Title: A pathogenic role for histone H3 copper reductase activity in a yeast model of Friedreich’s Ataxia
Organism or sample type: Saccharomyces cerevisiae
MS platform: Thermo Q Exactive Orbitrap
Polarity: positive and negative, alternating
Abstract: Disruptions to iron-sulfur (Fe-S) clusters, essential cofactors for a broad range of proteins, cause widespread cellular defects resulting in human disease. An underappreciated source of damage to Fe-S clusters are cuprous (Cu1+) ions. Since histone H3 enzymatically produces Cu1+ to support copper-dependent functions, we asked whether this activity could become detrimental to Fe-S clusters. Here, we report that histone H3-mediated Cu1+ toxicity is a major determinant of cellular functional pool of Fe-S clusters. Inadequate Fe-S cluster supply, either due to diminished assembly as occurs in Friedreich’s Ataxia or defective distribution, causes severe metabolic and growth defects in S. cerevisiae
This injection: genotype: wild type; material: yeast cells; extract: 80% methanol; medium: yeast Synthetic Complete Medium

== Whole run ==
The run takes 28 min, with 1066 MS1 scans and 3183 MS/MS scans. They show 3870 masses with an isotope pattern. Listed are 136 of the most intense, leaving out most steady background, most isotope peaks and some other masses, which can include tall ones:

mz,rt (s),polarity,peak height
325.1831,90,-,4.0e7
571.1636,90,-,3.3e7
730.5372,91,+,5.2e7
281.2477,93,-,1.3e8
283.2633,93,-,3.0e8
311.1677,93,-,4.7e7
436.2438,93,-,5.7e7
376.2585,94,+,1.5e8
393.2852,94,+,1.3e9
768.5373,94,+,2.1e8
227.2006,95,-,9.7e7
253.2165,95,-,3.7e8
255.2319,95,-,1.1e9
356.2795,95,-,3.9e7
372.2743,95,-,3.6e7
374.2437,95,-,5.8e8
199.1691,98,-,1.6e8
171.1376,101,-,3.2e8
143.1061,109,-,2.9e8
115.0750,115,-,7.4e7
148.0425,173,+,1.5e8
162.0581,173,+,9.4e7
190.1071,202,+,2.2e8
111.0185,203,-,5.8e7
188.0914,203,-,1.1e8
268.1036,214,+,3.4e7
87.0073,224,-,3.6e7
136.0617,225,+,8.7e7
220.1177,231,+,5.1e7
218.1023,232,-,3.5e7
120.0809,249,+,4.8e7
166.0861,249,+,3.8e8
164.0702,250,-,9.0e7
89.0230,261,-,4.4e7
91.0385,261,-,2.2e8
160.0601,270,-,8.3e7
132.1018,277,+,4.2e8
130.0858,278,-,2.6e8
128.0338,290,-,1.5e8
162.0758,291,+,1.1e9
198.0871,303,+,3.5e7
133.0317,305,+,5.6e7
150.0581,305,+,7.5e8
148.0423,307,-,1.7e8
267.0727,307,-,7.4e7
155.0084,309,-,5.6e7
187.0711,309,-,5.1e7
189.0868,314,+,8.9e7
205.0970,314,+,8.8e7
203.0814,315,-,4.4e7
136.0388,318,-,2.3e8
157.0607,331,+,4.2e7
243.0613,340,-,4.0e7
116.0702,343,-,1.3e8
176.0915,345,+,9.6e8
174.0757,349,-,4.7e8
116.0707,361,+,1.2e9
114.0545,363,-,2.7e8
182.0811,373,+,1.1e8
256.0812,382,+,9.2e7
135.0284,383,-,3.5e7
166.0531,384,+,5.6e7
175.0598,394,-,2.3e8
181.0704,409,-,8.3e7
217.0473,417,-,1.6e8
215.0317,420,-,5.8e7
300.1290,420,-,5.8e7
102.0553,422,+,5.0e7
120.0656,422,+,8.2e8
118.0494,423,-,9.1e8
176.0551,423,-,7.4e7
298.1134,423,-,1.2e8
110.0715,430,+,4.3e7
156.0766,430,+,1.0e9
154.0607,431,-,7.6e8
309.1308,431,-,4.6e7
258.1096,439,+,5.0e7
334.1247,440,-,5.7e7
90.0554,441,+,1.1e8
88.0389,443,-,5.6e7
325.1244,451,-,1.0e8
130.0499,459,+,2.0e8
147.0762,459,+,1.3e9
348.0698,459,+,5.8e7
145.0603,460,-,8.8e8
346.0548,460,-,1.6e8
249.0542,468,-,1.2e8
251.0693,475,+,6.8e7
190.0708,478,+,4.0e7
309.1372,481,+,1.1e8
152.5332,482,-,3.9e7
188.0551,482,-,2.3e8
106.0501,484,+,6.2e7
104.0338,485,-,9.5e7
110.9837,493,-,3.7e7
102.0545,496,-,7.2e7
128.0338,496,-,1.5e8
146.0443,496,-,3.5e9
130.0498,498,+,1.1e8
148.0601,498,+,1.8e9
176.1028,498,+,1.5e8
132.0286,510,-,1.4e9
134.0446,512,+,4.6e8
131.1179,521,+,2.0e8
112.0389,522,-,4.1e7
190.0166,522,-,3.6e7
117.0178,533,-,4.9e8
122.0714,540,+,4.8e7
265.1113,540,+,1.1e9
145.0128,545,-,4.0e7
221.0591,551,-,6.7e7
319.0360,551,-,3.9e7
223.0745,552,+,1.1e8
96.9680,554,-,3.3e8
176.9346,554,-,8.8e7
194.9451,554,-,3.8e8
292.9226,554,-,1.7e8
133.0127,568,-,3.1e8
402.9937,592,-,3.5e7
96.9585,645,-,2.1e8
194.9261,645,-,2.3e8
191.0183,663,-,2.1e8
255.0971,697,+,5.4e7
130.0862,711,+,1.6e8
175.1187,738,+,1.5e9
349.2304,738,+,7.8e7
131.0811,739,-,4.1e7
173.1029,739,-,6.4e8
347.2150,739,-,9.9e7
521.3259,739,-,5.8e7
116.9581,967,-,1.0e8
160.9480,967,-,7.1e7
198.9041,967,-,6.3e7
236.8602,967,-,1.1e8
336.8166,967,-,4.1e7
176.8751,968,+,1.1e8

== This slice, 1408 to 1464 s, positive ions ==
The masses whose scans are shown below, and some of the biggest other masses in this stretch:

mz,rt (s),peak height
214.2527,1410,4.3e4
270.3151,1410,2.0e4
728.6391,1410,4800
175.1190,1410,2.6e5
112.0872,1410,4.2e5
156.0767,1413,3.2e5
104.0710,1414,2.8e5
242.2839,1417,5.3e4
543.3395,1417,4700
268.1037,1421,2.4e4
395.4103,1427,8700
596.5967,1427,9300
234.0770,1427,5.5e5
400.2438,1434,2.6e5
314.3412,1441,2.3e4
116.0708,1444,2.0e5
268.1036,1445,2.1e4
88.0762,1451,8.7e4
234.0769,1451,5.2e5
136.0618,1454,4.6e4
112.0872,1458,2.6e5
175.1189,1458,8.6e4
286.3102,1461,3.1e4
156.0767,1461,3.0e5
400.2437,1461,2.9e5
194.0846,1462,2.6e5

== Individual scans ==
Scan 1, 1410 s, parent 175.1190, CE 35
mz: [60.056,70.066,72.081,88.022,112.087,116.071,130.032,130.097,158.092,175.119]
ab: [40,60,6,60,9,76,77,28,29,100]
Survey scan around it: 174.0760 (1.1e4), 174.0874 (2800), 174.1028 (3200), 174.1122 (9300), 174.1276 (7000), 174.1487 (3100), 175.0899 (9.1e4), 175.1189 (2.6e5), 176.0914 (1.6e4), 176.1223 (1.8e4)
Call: Ion formula C6H15N4O2+; adduct and structure open. Estimated probability 1.00. Likely class: Carboxylic acids and derivatives.
Peak formulas, by exact mass: 70.066 = C4H8N+; 72.081 = C4H10N+; 112.087 = C5H10N3+ loss of CH5NO2; 116.071 = C5H10NO2+ loss of CH5N3; 130.097 = C5H12N3O+ loss of CH3NO; 158.092 = C6H12N3O2+ loss of NH3; 175.119 = C6H15N4O2+ precursor

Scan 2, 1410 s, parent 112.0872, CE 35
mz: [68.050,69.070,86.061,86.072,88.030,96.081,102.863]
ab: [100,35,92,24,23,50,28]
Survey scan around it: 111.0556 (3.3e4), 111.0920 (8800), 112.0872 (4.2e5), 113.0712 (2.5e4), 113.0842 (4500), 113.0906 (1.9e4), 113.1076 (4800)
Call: Ion C5H10N3+, likely [M+H]+ of C5H9N3; structure open. Some main peaks are unassigned, so the spectrum may be mixed.

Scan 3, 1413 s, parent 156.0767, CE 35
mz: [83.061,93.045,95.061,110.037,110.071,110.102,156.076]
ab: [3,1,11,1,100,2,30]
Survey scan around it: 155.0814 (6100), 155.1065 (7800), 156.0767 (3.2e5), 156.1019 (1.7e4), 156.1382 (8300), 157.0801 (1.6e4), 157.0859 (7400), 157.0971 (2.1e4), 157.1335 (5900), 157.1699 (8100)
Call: Likely histidine, NC(Cc1c[nH]cn1)C(=O)O or a close isomer (C6H9N3O2, [M+H]+). Estimated probability 0.78. Likely class: Carboxylic acids and derivatives.
Peak formulas, by exact mass: 95.061 = C5H7N2+ loss of CH3NO2; 110.071 = C5H8N3+ loss of CH2O2; 156.076 = C6H10N3O2+ precursor
Structure candidates for C6H9N3O2 [M+H]+, most likely first: histidine, NC(Cc1c[nH]cn1)C(=O)O 0.49; other 0.51

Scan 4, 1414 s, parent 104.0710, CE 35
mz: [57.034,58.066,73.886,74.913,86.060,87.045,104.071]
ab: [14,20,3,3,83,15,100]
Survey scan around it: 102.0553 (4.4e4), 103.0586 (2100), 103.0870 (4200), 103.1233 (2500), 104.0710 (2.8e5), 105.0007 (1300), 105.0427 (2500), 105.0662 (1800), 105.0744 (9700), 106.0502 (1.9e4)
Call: Tentatively 3-aminoisobutanoic acid, CC(CN)C(=O)O or a related isomer (C4H9NO2, [M+H]+). Estimated probability 0.69.
Peak formulas, by exact mass: 57.034 = C3H5O+ loss of CH5NO; 58.066 = C3H8N+ loss of CH2O2; 86.060 = C4H8NO+ loss of H2O; 87.045 = C4H7O2+ loss of NH3; 104.071 = C4H10NO2+ precursor
Structure candidates for C4H9NO2 [M+H]+, most likely first: 3-aminoisobutanoic acid, CC(CN)C(=O)O 0.40; other 0.60

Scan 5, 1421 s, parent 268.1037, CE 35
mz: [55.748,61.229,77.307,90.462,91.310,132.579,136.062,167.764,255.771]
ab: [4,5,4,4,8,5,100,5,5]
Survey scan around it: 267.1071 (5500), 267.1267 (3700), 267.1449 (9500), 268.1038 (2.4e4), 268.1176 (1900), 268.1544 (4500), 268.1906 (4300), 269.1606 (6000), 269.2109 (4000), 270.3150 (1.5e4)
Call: Ion formula C10H14N5O4+; adduct and structure open. This scan alone may not settle the call. Estimated probability 0.94.
Peak formulas, by exact mass: 136.062 = C5H6N5+
Structure candidates for C10H13N5O4 [M+H]+, most likely first: Adenosine, Nc1ncnc2c1ncn2C1OC(CO)C(O)C1O 0.22; 2-(hydroxymethyl)-5-(2-imino-1H-purin-9-yl)oxolane-3,4-diol, N=c1nc2c(c[nH]1)ncn2C1OC(CO)C(O)C1O 0.04; 2-(6-aminopurin-9-yl)-5-methoxyoxolane-3,4-diol, COC1OC(n2cnc3c(N)ncnc32)C(O)C1O 0.03; other 0.71

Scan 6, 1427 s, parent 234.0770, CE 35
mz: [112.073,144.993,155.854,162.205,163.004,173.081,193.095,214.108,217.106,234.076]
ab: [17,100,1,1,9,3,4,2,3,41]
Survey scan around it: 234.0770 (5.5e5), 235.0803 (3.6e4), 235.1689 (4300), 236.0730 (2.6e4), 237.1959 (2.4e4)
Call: Ion C7H17NNaO4S+, likely [M+Na]+ of C7H17NO4S; structure open. Estimated probability 0.86. Likely class: Organic sulfonic acids and derivatives.
Peak formulas, by exact mass: 112.073 = C4H11NNaO+; 144.993 = C3H6NaO3S+ loss of C4H11NO; 163.004 = C3H8NaO4S+ loss of C4H9N; 234.076 = C7H17NNaO4S+ precursor
Structure candidates for C7H17NO4S [M+Na]+, most likely first: C[N+](C)(CCO)CCCS(=O)(=O)[O-] 0.32; other 0.68

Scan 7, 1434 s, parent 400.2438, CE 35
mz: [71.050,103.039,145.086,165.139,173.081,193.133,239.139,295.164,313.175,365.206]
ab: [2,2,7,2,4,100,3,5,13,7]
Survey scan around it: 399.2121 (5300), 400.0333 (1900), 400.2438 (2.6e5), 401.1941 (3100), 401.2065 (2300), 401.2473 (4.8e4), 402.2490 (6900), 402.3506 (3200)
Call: Ranked ion formulas (unconfirmed): C19H34N3O6+, score 0.67. Top candidate: [M+H]+ of C19H33N3O6. Under C19H34N3O6+: assigned ions: 365.206 C19H29N2O5+, 313.175 C15H25N2O5+, 295.164 C15H23N2O4+, 193.133 C11H17N2O+, 145.086 C7H13O3+. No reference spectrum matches.

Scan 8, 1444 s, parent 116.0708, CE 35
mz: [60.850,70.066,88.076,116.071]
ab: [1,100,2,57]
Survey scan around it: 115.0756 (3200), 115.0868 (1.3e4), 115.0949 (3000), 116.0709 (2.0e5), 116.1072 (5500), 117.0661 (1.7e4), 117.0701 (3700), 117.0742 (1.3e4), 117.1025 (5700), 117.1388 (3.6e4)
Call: Ion C5H10NO2+, likely [M+H]+ of C5H9NO2; structure open. Estimated probability 0.88. Likely class: Carboxylic acids and derivatives.
Peak formulas, by exact mass: 70.066 = C4H8N+ loss of CH2O2; 116.071 = C5H10NO2+ precursor
Structure candidates for C5H9NO2 [M+H]+, most likely first: Proline, O=C(O)C1CCCN1 0.46; other 0.54

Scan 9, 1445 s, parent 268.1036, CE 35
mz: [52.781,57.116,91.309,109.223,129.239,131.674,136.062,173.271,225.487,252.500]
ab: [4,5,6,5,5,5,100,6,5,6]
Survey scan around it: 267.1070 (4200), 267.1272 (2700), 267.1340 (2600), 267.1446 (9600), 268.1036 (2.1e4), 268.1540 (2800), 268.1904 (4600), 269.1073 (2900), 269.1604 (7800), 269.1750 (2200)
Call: Ion formula C10H14N5O4+; adduct and structure open. This scan alone may not settle the call. Estimated probability 0.98.
Peak formulas, by exact mass: 136.062 = C5H6N5+
Structure candidates for C10H13N5O4 [M+H]+, most likely first: Adenosine, Nc1ncnc2c1ncn2C1OC(CO)C(O)C1O 0.05; 2-(hydroxymethyl)-5-(2-imino-1H-purin-9-yl)oxolane-3,4-diol, N=c1nc2c(c[nH]1)ncn2C1OC(CO)C(O)C1O 0.05; other 0.90

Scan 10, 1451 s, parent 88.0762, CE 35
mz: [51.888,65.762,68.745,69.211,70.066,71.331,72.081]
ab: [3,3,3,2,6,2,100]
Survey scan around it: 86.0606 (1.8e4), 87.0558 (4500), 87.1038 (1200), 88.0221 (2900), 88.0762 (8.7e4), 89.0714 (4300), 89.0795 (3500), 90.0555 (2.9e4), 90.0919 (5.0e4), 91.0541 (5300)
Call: Ion formula C4H10NO+; adduct and structure open.

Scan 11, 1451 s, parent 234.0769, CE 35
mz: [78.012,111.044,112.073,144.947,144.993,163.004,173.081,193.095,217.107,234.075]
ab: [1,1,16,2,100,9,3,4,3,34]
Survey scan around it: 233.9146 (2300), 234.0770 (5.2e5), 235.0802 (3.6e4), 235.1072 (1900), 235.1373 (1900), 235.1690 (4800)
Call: Ion C7H17NNaO4S+, likely [M+Na]+ of C7H17NO4S; structure open. Estimated probability 0.87. Likely class: Organic sulfonic acids and derivatives.
Peak formulas, by exact mass: 112.073 = C4H11NNaO+; 144.993 = C3H6NaO3S+ loss of C4H11NO; 163.004 = C3H8NaO4S+ loss of C4H9N; 234.075 = C7H17NNaO4S+ precursor
Structure candidates for C7H17NO4S [M+Na]+, most likely first: C[N+](C)(CCO)CCCS(=O)(=O)[O-] 0.32; other 0.68

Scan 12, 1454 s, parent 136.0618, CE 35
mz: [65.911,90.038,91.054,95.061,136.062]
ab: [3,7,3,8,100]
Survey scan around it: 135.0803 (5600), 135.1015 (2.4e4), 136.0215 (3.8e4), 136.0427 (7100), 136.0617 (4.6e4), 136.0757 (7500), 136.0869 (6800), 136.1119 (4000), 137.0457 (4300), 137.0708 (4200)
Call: Ion formula probably C5H6N5+. The spectrum may be mixed.

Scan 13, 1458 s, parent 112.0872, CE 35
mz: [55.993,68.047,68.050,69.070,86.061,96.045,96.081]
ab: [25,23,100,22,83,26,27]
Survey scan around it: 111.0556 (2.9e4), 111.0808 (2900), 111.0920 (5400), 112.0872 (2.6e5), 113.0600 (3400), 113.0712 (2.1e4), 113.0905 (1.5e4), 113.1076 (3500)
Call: Ion formula probably C5H10N3+. Some main peaks are unassigned, so the spectrum may be mixed.

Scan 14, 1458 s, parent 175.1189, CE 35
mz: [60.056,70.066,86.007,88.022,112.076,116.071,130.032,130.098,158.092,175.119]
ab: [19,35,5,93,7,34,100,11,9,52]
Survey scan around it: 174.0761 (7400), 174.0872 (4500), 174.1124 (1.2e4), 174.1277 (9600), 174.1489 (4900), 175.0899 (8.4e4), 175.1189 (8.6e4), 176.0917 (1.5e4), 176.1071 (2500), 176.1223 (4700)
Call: Tentatively Arginine, NC(N)=NCCCC(N)C(=O)O (C6H14N4O2, [M+H]+). Some main peaks are unassigned, so the spectrum may be mixed. The spectrum may be mixed.

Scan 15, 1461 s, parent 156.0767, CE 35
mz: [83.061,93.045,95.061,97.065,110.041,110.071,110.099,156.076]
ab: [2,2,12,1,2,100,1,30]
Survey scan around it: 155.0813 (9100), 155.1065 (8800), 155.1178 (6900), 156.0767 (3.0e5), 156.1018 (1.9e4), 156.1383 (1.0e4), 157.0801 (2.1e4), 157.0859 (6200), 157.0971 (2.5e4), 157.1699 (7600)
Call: Likely histidine, NC(Cc1c[nH]cn1)C(=O)O or a close isomer (C6H9N3O2, [M+H]+). Estimated probability 0.78. Likely class: Carboxylic acids and derivatives.
Peak formulas, by exact mass: 95.061 = C5H7N2+ loss of CH3NO2; 110.071 = C5H8N3+ loss of CH2O2; 156.076 = C6H10N3O2+ precursor
Structure candidates for C6H9N3O2 [M+H]+, most likely first: histidine, NC(Cc1c[nH]cn1)C(=O)O 0.49; other 0.51

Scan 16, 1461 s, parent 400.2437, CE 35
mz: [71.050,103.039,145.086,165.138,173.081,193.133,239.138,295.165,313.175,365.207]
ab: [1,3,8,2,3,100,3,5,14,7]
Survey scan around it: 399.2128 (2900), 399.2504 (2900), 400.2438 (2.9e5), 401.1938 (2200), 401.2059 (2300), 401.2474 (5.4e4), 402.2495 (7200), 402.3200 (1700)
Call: Ranked ion formulas (unconfirmed): C19H34N3O6+, score 0.66. Top candidate: [M+H]+ of C19H33N3O6. Under C19H34N3O6+: peaks explained: 365.207 C19H29N2O5+, 313.175 C15H25N2O5+, 295.165 C15H23N2O4+, 193.133 C11H17N2O+, 145.086 C7H13O3+. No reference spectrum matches.

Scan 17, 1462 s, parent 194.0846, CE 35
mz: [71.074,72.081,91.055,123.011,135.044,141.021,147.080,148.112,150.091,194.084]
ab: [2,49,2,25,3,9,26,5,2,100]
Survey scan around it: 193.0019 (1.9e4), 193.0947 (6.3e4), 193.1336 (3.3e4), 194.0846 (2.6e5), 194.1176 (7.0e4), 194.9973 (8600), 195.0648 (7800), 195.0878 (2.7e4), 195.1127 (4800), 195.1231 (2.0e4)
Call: Tentatively 3-[2-hydroxypropyl(methyl)amino]propane-1-sulfonic acid, CC(O)CN(C)CCCS(=O)(=O)O or a related isomer (C7H17NO4S, [M+H-H2O]+). Estimated probability 0.50.
Peak formulas, by exact mass: 72.081 = C4H10N+; 123.011 = C3H7O3S+ loss of C4H9N; 194.084 = C7H16NO3S+ precursor
Structure candidates for C7H17NO4S [M+H-H2O]+, most likely first: 3-[2-hydroxypropyl(methyl)amino]propane-1-sulfonic acid, CC(O)CN(C)CCCS(=O)(=O)O 0.27; C[N+](C)(CCO)CCCS(=O)(=O)[O-] 0.03; other 0.70

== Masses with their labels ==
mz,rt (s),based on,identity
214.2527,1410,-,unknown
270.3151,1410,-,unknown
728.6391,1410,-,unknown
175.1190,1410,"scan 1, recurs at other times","C6H15N4O2+ (perhaps background, or a peak's tail)"
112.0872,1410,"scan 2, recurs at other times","probably C5H9N3 [M+H]+ (the spectrum may be mixed) (perhaps background, or a peak's tail)"
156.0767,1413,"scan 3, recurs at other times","likely histidine or an isomer, C6H9N3O2 [M+H]+ (perhaps background, or a peak's tail)"
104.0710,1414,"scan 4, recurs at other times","tentatively 3-aminoisobutanoic acid or an isomer, C4H9NO2 [M+H]+ (perhaps background, or a peak's tail)"
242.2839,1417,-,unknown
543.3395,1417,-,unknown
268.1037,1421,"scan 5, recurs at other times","probably C10H14N5O4+ (perhaps background, or a peak's tail)"
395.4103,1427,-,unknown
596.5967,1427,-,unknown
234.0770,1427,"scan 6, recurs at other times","probably C7H17NO4S [M+Na]+ (perhaps background, or a peak's tail)"
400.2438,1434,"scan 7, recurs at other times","unknown (perhaps background, or a peak's tail)"
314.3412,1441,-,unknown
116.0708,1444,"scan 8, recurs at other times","probably C5H9NO2 [M+H]+ (perhaps background, or a peak's tail)"
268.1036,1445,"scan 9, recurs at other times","probably C10H14N5O4+ (perhaps background, or a peak's tail)"
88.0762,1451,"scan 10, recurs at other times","probably C4H10NO+ (perhaps background, or a peak's tail)"
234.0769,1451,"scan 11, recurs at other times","probably C7H17NO4S [M+Na]+ (perhaps background, or a peak's tail)"
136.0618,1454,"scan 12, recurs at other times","tentatively C5H6N5+ (the spectrum may be mixed) (perhaps background, or a peak's tail)"
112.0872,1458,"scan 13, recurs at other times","tentatively C5H10N3+ (the spectrum may be mixed) (perhaps background, or a peak's tail)"
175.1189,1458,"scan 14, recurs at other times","tentatively Arginine, C6H14N4O2 [M+H]+ (the spectrum may be mixed) (perhaps background, or a peak's tail)"
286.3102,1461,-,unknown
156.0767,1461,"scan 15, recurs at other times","likely histidine or an isomer, C6H9N3O2 [M+H]+ (perhaps background, or a peak's tail)"
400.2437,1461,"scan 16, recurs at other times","unknown (perhaps background, or a peak's tail)"
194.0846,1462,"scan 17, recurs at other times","tentatively 3-[2-hydroxypropyl(methyl)amino]propane-1-sulfonic acid or an isomer, C7H17NO4S [M+H-H2O]+, usually a lab contaminant (perhaps background, or a peak's tail)"